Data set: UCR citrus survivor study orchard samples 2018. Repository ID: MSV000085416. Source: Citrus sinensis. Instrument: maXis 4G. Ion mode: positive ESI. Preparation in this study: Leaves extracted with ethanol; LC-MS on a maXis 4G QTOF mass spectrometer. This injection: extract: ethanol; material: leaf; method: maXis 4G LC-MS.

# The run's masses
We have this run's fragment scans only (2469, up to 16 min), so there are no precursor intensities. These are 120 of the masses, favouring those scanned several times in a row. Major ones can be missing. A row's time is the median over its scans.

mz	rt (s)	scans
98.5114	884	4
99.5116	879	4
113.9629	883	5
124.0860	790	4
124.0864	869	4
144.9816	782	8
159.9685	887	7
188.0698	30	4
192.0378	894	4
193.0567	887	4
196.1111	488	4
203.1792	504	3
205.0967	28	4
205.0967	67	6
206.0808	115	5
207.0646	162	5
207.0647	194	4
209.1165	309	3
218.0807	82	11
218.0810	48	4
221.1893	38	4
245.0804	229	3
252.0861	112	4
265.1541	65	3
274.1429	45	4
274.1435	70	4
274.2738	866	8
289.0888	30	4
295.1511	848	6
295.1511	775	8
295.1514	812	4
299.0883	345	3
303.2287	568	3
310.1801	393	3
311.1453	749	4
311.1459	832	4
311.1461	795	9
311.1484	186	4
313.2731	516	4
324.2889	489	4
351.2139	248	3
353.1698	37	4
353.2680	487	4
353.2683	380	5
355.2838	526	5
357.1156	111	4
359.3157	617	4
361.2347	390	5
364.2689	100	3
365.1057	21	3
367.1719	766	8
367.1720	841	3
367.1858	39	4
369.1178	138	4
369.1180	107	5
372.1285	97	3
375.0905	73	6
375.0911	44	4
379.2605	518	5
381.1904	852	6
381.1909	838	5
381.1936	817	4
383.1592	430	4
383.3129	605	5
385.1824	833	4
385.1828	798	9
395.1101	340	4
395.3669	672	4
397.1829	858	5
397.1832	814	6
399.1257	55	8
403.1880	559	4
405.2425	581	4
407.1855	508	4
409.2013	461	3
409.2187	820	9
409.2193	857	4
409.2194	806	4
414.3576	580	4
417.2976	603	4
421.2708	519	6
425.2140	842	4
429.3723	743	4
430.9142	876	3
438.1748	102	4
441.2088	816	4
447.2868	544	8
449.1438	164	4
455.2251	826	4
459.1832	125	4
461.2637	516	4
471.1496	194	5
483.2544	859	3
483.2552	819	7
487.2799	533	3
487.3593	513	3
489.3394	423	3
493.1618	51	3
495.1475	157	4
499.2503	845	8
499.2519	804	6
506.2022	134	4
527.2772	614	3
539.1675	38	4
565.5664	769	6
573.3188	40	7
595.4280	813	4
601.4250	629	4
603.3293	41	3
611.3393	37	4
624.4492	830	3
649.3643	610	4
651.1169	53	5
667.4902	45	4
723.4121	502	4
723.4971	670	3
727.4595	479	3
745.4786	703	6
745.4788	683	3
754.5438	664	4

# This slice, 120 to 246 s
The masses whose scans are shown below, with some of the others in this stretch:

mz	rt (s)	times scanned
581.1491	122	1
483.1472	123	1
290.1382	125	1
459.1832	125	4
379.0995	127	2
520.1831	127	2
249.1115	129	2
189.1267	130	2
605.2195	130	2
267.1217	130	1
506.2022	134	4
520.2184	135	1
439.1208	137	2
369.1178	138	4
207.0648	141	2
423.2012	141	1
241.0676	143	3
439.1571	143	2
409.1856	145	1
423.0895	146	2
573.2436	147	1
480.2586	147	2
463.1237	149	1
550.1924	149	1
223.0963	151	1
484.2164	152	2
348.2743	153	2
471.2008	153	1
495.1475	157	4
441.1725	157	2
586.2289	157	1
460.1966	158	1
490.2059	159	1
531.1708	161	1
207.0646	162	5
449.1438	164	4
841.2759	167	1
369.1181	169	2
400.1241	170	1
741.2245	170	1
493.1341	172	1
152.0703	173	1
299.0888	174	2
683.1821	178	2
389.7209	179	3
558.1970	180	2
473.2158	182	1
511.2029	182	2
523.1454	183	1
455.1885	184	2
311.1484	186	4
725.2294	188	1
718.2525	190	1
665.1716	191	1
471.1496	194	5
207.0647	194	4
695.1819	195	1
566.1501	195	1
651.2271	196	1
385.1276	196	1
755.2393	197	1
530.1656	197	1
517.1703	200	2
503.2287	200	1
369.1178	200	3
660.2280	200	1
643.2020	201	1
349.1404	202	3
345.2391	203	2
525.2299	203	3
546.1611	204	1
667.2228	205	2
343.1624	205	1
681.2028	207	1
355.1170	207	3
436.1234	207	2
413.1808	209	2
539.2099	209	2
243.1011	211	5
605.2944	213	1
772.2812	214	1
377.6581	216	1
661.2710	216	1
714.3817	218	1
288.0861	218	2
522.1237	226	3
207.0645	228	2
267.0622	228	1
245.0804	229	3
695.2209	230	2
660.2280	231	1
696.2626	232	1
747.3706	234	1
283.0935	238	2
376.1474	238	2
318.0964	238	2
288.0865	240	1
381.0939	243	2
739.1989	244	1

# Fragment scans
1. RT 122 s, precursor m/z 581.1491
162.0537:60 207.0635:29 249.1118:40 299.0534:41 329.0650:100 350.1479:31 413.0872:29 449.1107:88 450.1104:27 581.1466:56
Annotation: The ion is C26H29O15+. Estimated probability 1.00.
Assigned peaks: 207.0635 C11H11O4+ | 249.1118 C14H17O4+ | 299.0534 C16H11O6+ | 329.0650 C17H13O7+ | 350.1479 C22H22O4+• | 413.0872 C21H17O9+ | 450.1104 C21H22O11+• | 581.1466 precursor

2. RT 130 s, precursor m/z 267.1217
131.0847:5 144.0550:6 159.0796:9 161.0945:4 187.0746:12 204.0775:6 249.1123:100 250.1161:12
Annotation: Ion C14H19O5+, likely [M+H]+ of C14H18O5; structure open. Estimated probability 0.91.
Assigned peaks: 131.0847 C10H11+ | 159.0796 C11H11O+ | 161.0945 C11H13O+ | 187.0746 C12H11O2+ | 249.1123 C14H17O4+ loss of H2O

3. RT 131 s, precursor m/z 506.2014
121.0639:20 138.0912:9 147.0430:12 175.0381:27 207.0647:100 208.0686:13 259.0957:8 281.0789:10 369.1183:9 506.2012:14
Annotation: The ion is C25H32NO10+. Estimated probability 0.98.
Assigned peaks: 121.0639 C8H9O+ | 138.0912 C8H12NO+ | 147.0430 C9H7O2+ | 175.0381 C10H7O3+ | 207.0647 C11H11O4+ | 259.0957 C15H15O4+ | 281.0789 C17H13O4+ | 506.2012 precursor

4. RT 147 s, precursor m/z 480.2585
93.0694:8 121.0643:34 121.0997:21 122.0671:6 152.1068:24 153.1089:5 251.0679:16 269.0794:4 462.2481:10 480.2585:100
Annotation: Ion C25H38NO8+, likely [M+H]+ of C25H37NO8; structure open. Estimated probability 0.91.
Assigned peaks: 93.0694 C7H9+ | 121.0643 C8H9O+ | 121.0997 C9H13+ | 152.1068 C9H14NO+ | 251.0679 C16H11O3+ | 462.2481 C25H36NO7+ loss of H2O | 480.2585 precursor

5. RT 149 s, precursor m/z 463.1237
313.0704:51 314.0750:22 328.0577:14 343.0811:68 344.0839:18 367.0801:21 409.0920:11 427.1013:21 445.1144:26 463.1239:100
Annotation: The ion is C22H23O11+. Estimated probability 1.00. Class: Flavonoids.
Assigned peaks: 313.0704 C17H13O6+ | 328.0577 C17H12O7+• | 343.0811 C18H15O7+ | 367.0801 C20H15O7+ | 409.0920 C22H17O8+ loss of 3 H2O | 427.1013 C22H19O9+ loss of 2 H2O | 463.1239 precursor

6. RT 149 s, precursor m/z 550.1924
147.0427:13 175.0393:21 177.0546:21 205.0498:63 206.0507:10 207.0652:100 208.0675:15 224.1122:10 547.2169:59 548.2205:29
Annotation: The ion is C26H32NO12+. Estimated probability 0.98.
Assigned peaks: 147.0427 C9H7O2+ | 175.0393 C10H7O3+ | 177.0546 C10H9O3+ | 205.0498 C11H9O4+ | 207.0652 C11H11O4+ | 224.1122 C8H18NO6+

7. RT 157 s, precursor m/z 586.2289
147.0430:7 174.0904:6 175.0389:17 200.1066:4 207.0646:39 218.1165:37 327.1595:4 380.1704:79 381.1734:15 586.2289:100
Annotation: Formula candidates: C30H36NO11+ 0.28.

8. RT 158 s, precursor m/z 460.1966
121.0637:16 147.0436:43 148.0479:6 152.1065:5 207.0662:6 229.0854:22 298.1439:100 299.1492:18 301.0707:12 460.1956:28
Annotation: Ion C24H30NO8+, likely [M+H]+ of C24H29NO8; structure open. Estimated probability 0.98.
Assigned peaks: 121.0637 C8H9O+ | 147.0436 C9H7O2+ | 152.1065 C9H14NO+ | 229.0854 C14H13O3+ | 298.1439 C18H20NO3+ | 301.0707 C16H13O6+ | 460.1956 precursor
Chance of each structure for C24H29NO8 [M+H]+: CN(CCc1ccc(OC2OC(CO)C(O)C(O)C2O)cc1)C(=O)C=Cc1ccc(O)cc1 (in silico) 0.19 | none of these 0.81

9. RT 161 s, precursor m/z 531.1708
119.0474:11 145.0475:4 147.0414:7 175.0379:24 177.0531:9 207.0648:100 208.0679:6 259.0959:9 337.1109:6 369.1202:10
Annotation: The ion is C23H31O14+. Estimated probability 1.00.
Assigned peaks: 119.0474 C8H7O+ | 175.0379 C10H7O3+ | 177.0531 C10H9O3+ | 207.0648 C11H11O4+ | 259.0959 C15H15O4+ | 337.1109 C13H21O10+

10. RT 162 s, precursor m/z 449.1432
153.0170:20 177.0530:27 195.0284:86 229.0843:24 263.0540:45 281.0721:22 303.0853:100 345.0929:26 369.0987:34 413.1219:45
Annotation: Ion C22H25O10+, likely [M+H]+ of C22H24O10; structure open. Estimated probability 0.92.
Assigned peaks: 153.0170 C7H5O4+ | 177.0530 C10H9O3+ | 195.0284 C9H7O5+ | 229.0843 C14H13O3+ | 263.0540 C13H11O6+ | 303.0853 C16H15O6+ | 345.0929 C18H17O7+ | 413.1219 C22H21O8+ loss of 2 H2O
Chance of each structure for C22H24O10 [M+H]+: COc1cc(C2CC(=O)c3c(cc(O)cc3OC3OC(C)C(O)C(O)C3O)O2)ccc1O 0.16 | Cc1cc(C2Oc3cc(O)cc(O)c3C(=O)C2OC2OC(C)C(O)C(O)C2O)ccc1O 0.04 | COc1ccc(C2CC(=O)c3c(O)cc(OC4OC(C)C(O)C(O)C4O)cc3O2)cc1O 0.04 | COc1ccc(C2CC(=O)c3c(cc(O)cc3OC3OC(C)C(O)C(O)C3O)O2)cc1O (in silico) 0.03 | none of these 0.73

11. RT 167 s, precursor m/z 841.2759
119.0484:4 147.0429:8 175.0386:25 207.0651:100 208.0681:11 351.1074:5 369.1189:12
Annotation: The ion is C38H49O21+. Estimated probability 0.95. Class: Cinnamic acids and derivatives.
Assigned peaks: 119.0484 C8H7O+ | 147.0429 C9H7O2+ | 175.0386 C10H7O3+ | 207.0651 C11H11O4+ | 351.1074 C17H19O8+

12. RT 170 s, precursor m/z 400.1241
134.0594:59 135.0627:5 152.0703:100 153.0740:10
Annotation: Ion C17H22NO10+, likely [M+H]+ of C17H21NO10; structure open. Estimated probability 0.97.
Assigned peaks: 134.0594 C8H8NO+ | 152.0703 C8H10NO2+
Chance of each structure for C17H21NO10 [M+H]+: CNc1ccccc1C(=O)OC1OC(COC(=O)CC(=O)O)C(O)C(O)C1O (in silico) 0.14 | none of these 0.86

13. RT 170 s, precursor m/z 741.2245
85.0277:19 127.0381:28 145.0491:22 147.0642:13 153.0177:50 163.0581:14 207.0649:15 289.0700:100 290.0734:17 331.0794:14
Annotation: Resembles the [M+H]+ spectrum of Melitidin (CC1OC(OC2C(Oc3cc(O)c4c(c3)OC(c3ccc(O)cc3)CC4=O)OC(COC(=O)CC(C)(O)CC(=O)O)C(O)C2O)C(O)C(O)C1O, m/z 725.2287); the precursor differs by +O. 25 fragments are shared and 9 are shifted. That gives C33H40O19 ([M+H]+). Likely change: an extra oxygen (hydroxylated or oxidized form). The scaffold is a hypothesis.
Assigned peaks: 85.0277 C4H5O2+ | 127.0381 C6H7O3+ | 145.0491 C6H9O4+ | 147.0642 C6H11O4+ | 153.0177 C7H5O4+ | 163.0581 C6H11O5+ | 289.0700 C15H13O6+ | 331.0794 C17H15O7+

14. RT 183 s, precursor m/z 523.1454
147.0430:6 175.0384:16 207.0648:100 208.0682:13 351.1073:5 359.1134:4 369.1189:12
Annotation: Ion C24H27O13+, likely [M+H]+ of C24H26O13; structure open. Estimated probability 0.99.
Assigned peaks: 147.0430 C9H7O2+ | 175.0384 C10H7O3+ | 207.0648 C11H11O4+ | 351.1073 C17H19O8+

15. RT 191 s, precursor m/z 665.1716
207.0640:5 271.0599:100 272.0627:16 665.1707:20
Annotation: The ion is C30H33O17+. Estimated probability 0.99.
Assigned peaks: 207.0640 C11H11O4+ | 271.0599 C15H11O5+ | 665.1707 precursor

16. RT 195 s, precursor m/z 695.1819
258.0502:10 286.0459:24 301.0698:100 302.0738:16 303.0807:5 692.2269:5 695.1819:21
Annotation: Ion C31H35O18+, likely [M+H]+ of C31H34O18; structure open. Estimated probability 0.91.
Assigned peaks: 286.0459 C15H10O6+• | 301.0698 C16H13O6+ | 695.1819 precursor

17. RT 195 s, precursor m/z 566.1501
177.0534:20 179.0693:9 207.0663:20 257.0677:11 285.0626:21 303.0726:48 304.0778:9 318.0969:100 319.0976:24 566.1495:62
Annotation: Ion C25H28NO14+, likely [M+H]+ of C25H27NO14; structure open. Estimated probability 0.84.
Assigned peaks: 177.0534 C10H9O3+ | 179.0693 C10H11O3+ | 207.0663 C14H9NO+• | 257.0677 C14H11NO4+• | 285.0626 C15H11NO5+• | 303.0726 C15H13NO6+• | 318.0969 C16H16NO6+ | 566.1495 precursor

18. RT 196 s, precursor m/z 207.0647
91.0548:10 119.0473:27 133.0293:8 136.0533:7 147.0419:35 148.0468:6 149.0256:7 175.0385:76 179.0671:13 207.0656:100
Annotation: The ion is C11H11O4+. A better scan would help confirm this. Estimated probability 0.98.
Assigned peaks: 91.0548 C7H7+ | 175.0385 C10H7O3+ loss of CH4O | 207.0656 precursor

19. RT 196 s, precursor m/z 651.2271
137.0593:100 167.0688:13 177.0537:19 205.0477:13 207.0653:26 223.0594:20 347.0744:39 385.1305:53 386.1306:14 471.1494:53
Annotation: Ion formula probably C31H39O15+. Estimated probability 0.60.
Assigned peaks: 137.0593 C8H9O2+ | 167.0688 C9H11O3+ | 177.0537 C10H9O3+ | 205.0477 C11H9O4+ | 207.0653 C11H11O4+ | 223.0594 C11H11O5+ | 347.0744 C17H15O8+ | 385.1305 C14H25O12+ | 471.1494 C21H27O12+
Chance of each structure for C31H38O15 [M+H]+: COc1cc(C2Oc3c(OC)cc(C=CC(=O)OCC4OC(OC(C)(C)C(=O)O)C(O)C(O)C4O)cc3C2CO)cc(OC)c1O (in silico) 0.10 | none of these 0.90

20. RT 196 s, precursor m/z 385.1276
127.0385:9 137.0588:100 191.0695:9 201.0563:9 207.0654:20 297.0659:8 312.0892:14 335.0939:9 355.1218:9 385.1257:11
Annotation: Ion formula probably C21H21O7+. Estimated probability 0.74.
Assigned peaks: 127.0385 C6H7O3+ | 137.0588 C8H9O2+ | 191.0695 C11H11O3+ | 207.0654 C11H11O4+ | 385.1257 precursor

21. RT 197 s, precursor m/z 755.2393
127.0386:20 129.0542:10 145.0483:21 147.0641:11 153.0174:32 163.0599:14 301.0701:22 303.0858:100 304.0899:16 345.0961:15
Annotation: Level 3: C34H42O19 | [M+H]+ | COc1cc(C2CC(=O)c3c(O)cc(OC4OC(COC(=O)CC(C)(O)CC(=O)O)C(O)C(O)C4OC4OC(C)C(O)C(O)C4O)cc3O2)ccc1O or isomer.
Assigned peaks: 127.0386 C6H7O3+ | 129.0542 C6H9O3+ | 145.0483 C6H9O4+ | 147.0641 C6H11O4+ | 153.0174 C7H5O4+ | 163.0599 C6H11O5+ | 303.0858 C16H15O6+ | 345.0961 C18H17O7+

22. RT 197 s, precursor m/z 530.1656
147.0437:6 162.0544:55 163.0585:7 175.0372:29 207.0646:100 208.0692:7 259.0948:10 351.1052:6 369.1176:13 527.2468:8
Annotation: Ion C26H28NO11+, likely [M+H]+ of C26H27NO11; structure open. Estimated probability 0.94.
Assigned peaks: 147.0437 C9H7O2+ | 162.0544 C9H8NO2+ | 175.0372 C10H7O3+ | 207.0646 C11H11O4+ | 259.0948 C15H15O4+ | 351.1052 C17H19O8+ | 369.1176 C17H21O9+

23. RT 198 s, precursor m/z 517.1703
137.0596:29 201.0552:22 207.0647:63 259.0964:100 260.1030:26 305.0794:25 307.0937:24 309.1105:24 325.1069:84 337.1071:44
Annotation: Ion formula probably C26H29O11+. Estimated probability 0.83.
Assigned peaks: 137.0596 C8H9O2+ | 207.0647 C11H11O4+ | 259.0964 C15H15O4+ | 260.1030 C15H16O4+• | 305.0794 C19H13O4+ | 307.0937 C19H15O4+ | 309.1105 C19H17O4+ | 325.1069 C19H17O5+ | 337.1071 C20H17O5+

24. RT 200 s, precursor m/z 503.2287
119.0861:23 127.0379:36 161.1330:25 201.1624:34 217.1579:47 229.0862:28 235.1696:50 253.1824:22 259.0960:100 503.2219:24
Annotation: Ion formula probably C27H35O9+. A better scan would help confirm this. Estimated probability 0.78.
Assigned peaks: 127.0379 C6H7O3+ | 201.1624 C15H21+ | 217.1579 C15H21O+ | 229.0862 C14H13O3+ | 235.1696 C15H23O2+ | 259.0960 C15H15O4+ | 503.2219 precursor

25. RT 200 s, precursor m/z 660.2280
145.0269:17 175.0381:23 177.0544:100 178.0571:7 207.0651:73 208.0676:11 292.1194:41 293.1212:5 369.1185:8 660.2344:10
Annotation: The ion is C32H38NO14+. Estimated probability 0.95.
Assigned peaks: 145.0269 C9H5O2+ | 175.0381 C10H7O3+ | 177.0544 C10H9O3+ | 207.0651 C11H11O4+

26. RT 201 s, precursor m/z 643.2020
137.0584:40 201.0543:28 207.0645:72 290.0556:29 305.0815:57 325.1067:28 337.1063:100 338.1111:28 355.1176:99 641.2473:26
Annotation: The ion is C32H35O14+. Estimated probability 0.98.
Assigned peaks: 137.0584 C8H9O2+ | 201.0543 C12H9O3+ | 207.0645 C11H11O4+ | 290.0556 C18H10O4+• | 305.0815 C19H13O4+ | 325.1067 C19H17O5+ | 337.1063 C20H17O5+ | 355.1176 C20H19O6+

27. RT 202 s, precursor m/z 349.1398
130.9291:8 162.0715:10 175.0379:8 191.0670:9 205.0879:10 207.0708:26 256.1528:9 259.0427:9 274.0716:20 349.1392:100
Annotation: Ion formula probably C20H22NaO4+. A better scan would help confirm this.

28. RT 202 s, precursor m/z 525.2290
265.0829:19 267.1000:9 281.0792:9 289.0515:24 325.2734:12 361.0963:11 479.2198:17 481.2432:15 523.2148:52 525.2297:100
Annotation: Ion formula probably C24H38NaO11+. Estimated probability 0.82.
Assigned peaks: 267.1000 C17H15O3+ | 281.0792 C17H13O4+ | 289.0515 C9H14NaO9+ | 325.2734 C20H37O3+ | 479.2198 C23H36NaO9+ loss of CH2O2 | 525.2297 precursor

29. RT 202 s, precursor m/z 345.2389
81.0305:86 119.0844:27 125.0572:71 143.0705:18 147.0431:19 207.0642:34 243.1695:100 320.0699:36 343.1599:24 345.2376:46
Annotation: Ion formula probably C20H34NaO3+. Estimated probability 0.61.
Assigned peaks: 81.0305 C3H6NaO+ | 119.0844 C9H11+ | 125.0572 C5H10NaO2+ | 143.0705 C7H11O3+ | 243.1695 C15H24NaO+ | 345.2376 precursor

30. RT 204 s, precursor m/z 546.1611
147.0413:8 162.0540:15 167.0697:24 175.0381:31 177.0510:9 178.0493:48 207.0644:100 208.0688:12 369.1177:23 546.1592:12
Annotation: Ion C26H28NO12+, likely [M+H]+ of C26H27NO12; structure open. Estimated probability 0.83.
Assigned peaks: 162.0540 C9H8NO2+ | 167.0697 C9H11O3+ | 175.0381 C10H7O3+ | 178.0493 C9H8NO3+ | 207.0644 C11H11O4+ | 369.1177 C17H21O9+ | 546.1592 precursor

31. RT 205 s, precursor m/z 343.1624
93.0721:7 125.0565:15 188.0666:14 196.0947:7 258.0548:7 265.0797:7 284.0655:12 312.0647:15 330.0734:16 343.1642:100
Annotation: Unassigned.

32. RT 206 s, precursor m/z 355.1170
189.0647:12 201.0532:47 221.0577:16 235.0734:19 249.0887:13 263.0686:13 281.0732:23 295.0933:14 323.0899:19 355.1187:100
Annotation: Ion C20H19O6+, likely [M+H]+ of C20H18O6; structure open.

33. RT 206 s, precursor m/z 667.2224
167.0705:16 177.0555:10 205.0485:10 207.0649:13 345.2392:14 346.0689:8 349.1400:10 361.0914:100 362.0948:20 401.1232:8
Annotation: Ion C31H39O16+, likely [M+H]+ of C31H38O16; structure open. Estimated probability 0.71.
Assigned peaks: 167.0705 C9H11O3+ | 205.0485 C11H9O4+ | 207.0649 C11H11O4+ | 345.2392 C22H33O3+ | 349.1400 C22H21O4+ | 361.0914 C18H17O8+ | 401.1232 C21H21O8+

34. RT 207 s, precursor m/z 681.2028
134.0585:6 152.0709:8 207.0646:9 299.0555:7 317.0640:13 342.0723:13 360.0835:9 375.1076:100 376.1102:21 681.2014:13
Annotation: Ion C31H37O17+, likely [M+H]+ of C31H36O17; structure open. Estimated probability 0.79.
Assigned peaks: 207.0646 C11H11O4+ | 299.0555 C16H11O6+ | 317.0640 C16H13O7+ | 342.0723 C18H14O7+• | 375.1076 C19H19O8+ | 681.2014 precursor

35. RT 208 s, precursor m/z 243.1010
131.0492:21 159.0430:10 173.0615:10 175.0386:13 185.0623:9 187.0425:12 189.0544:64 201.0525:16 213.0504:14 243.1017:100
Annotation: The ion is C15H15O3+. Estimated probability 0.97. Class: Coumarins and derivatives. A better scan would help confirm this.
Assigned peaks: 131.0492 C9H7O+ | 159.0430 C10H7O2+ loss of C5H8O | 175.0386 C10H7O3+ loss of C5H8 | 189.0544 C11H9O3+ loss of C4H6 | 201.0525 C12H9O3+ loss of C3H6 | 243.1017 precursor

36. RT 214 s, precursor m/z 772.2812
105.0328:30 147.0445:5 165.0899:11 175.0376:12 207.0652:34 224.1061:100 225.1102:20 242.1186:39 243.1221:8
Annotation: Ion formula probably C38H46NO16+. Estimated probability 0.61.
Assigned peaks: 105.0328 C7H5O+ | 165.0899 C10H13O2+ | 175.0376 C10H7O3+ | 207.0652 C11H11O4+ | 224.1061 C15H14NO+

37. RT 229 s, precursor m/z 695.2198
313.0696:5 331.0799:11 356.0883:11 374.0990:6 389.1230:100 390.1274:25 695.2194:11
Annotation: Ion formula probably C32H39O17+. Estimated probability 0.58.
Assigned peaks: 313.0696 C17H13O6+ | 331.0799 C17H15O7+ | 356.0883 C19H16O7+• | 389.1230 C20H21O8+ | 695.2194 precursor
Chance of each structure for C32H38O17 [M+H]+: COc1ccc(-c2oc3cc(OC)c(OC)c(OC)c3c(=O)c2OC2OC(COC(=O)CC(C)(O)CC(=O)O)C(O)C(O)C2O)cc1OC 0.07 | COc1ccc(-c2oc3c(OC)c(OC)c(OC)c(OC)c3c(=O)c2OC2OC(COC(=O)CC(C)(O)CC(=O)O)C(O)C(O)C2O)cc1 0.03 | none of these 0.90

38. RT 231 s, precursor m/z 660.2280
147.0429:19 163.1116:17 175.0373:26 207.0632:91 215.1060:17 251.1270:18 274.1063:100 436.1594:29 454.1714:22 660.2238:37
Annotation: Ion formula probably C32H38NO14+. Estimated probability 0.88.
Assigned peaks: 147.0429 C9H7O2+ | 163.1116 C11H15O+ | 175.0373 C10H7O3+ | 207.0632 C11H11O4+ | 215.1060 C14H15O2+ | 251.1270 C14H19O4+ | 274.1063 C15H16NO4+ | 436.1594 C21H26NO9+ | 454.1714 C21H28NO10+ | 660.2238 precursor

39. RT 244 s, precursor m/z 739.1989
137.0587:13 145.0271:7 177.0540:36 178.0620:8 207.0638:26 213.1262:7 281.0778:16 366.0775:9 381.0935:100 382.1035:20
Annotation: Ion formula probably C38H36NaO14+. Estimated probability 0.57.
Assigned peaks: 137.0587 C8H9O2+ | 145.0271 C9H5O2+ | 177.0540 C10H9O3+ | 207.0638 C11H11O4+ | 213.1262 C15H17O+

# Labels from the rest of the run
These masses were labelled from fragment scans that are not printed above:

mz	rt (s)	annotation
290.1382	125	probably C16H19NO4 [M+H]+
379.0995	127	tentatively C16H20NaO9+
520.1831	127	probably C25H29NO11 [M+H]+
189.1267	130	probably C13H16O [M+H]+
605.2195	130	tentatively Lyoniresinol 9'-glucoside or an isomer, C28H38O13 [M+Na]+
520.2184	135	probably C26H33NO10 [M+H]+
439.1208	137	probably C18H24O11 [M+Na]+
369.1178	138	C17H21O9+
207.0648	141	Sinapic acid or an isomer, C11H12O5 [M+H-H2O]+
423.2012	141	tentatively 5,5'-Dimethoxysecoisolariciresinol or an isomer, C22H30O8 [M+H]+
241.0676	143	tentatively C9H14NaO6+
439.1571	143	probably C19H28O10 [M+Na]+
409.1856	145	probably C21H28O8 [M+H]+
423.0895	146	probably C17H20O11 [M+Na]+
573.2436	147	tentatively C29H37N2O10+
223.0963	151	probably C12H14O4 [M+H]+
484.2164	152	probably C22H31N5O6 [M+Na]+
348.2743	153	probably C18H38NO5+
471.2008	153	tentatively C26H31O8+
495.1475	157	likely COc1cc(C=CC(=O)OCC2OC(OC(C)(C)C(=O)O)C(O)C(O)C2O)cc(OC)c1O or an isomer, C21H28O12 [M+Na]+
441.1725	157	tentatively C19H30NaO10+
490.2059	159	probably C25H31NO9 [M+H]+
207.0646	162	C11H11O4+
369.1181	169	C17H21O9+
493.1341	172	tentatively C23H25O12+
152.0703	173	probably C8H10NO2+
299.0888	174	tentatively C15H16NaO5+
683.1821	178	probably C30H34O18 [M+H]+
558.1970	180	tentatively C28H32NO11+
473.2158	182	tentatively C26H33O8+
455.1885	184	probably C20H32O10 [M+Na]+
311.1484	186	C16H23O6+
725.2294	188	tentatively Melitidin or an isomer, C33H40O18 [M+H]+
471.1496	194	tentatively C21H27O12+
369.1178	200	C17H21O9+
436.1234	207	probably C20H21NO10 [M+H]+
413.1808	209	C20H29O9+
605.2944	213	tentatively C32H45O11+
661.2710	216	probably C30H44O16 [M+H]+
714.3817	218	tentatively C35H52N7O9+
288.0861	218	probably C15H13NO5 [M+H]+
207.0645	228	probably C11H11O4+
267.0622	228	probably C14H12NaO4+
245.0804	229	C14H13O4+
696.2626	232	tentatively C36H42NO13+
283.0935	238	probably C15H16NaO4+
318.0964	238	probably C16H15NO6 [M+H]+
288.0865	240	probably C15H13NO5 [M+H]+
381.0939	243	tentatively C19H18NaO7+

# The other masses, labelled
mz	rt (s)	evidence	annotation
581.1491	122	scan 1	C26H29O15+
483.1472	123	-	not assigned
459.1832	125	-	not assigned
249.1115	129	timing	probably [M+H-H2O]+ of the molecule that gives 267.1217 (C14H18O5)
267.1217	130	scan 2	probably C14H18O5 [M+H]+
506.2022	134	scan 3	C25H32NO10+
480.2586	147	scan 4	probably C25H37NO8 [M+H]+
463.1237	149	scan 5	C22H23O11+
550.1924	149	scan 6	C26H32NO12+
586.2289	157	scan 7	not assigned
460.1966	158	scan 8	probably C24H29NO8 [M+H]+
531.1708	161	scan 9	C23H31O14+
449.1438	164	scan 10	probably C22H24O10 [M+H]+
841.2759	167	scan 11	C38H49O21+
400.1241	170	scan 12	probably C17H21NO10 [M+H]+
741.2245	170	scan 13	probably C33H40O19 [M+H]+
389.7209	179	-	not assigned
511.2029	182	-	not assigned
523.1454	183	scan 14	probably C24H26O13 [M+H]+
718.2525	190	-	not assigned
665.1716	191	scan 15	C30H33O17+
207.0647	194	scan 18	probably C11H11O4+
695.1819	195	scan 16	probably C31H34O18 [M+H]+
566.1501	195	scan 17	probably C25H27NO14 [M+H]+
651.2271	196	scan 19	tentatively C31H39O15+
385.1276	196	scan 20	tentatively C21H21O7+
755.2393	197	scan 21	tentatively COc1cc(C2CC(=O)c3c(O)cc(OC4OC(COC(=O)CC(C)(O)CC(=O)O)C(O)C(O)C4OC4OC(C)C(O)C(O)C4O)cc3O2)ccc1O or an isomer, C34H42O19 [M+H]+
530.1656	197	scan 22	probably C26H27NO11 [M+H]+
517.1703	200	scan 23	tentatively C26H29O11+
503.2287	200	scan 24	tentatively C27H35O9+
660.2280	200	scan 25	C32H38NO14+
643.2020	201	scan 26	C32H35O14+
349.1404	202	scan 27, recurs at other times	tentatively C20H22NaO4+ (perhaps background, or a peak's tail)
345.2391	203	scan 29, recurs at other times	tentatively C20H34NaO3+ (perhaps background, or a peak's tail)
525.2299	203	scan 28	tentatively C24H38NaO11+
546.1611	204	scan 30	probably C26H27NO12 [M+H]+
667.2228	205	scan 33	probably C31H38O16 [M+H]+
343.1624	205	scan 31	not assigned
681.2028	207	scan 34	probably C31H36O17 [M+H]+
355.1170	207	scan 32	probably C20H18O6 [M+H]+
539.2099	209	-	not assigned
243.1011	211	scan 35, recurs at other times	probably C15H15O3+ (perhaps background, or a peak's tail)
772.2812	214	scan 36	tentatively C38H46NO16+
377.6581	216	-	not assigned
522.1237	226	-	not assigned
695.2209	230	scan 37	tentatively C32H39O17+
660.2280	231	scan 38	tentatively C32H38NO14+
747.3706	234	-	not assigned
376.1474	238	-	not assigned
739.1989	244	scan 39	tentatively C38H36NaO14+

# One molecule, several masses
- At 130 s, 2 masses probably come from one molecule, C14H18O5: 267.1217 [M+H]+ and 249.1115 [M+H-H2O]+.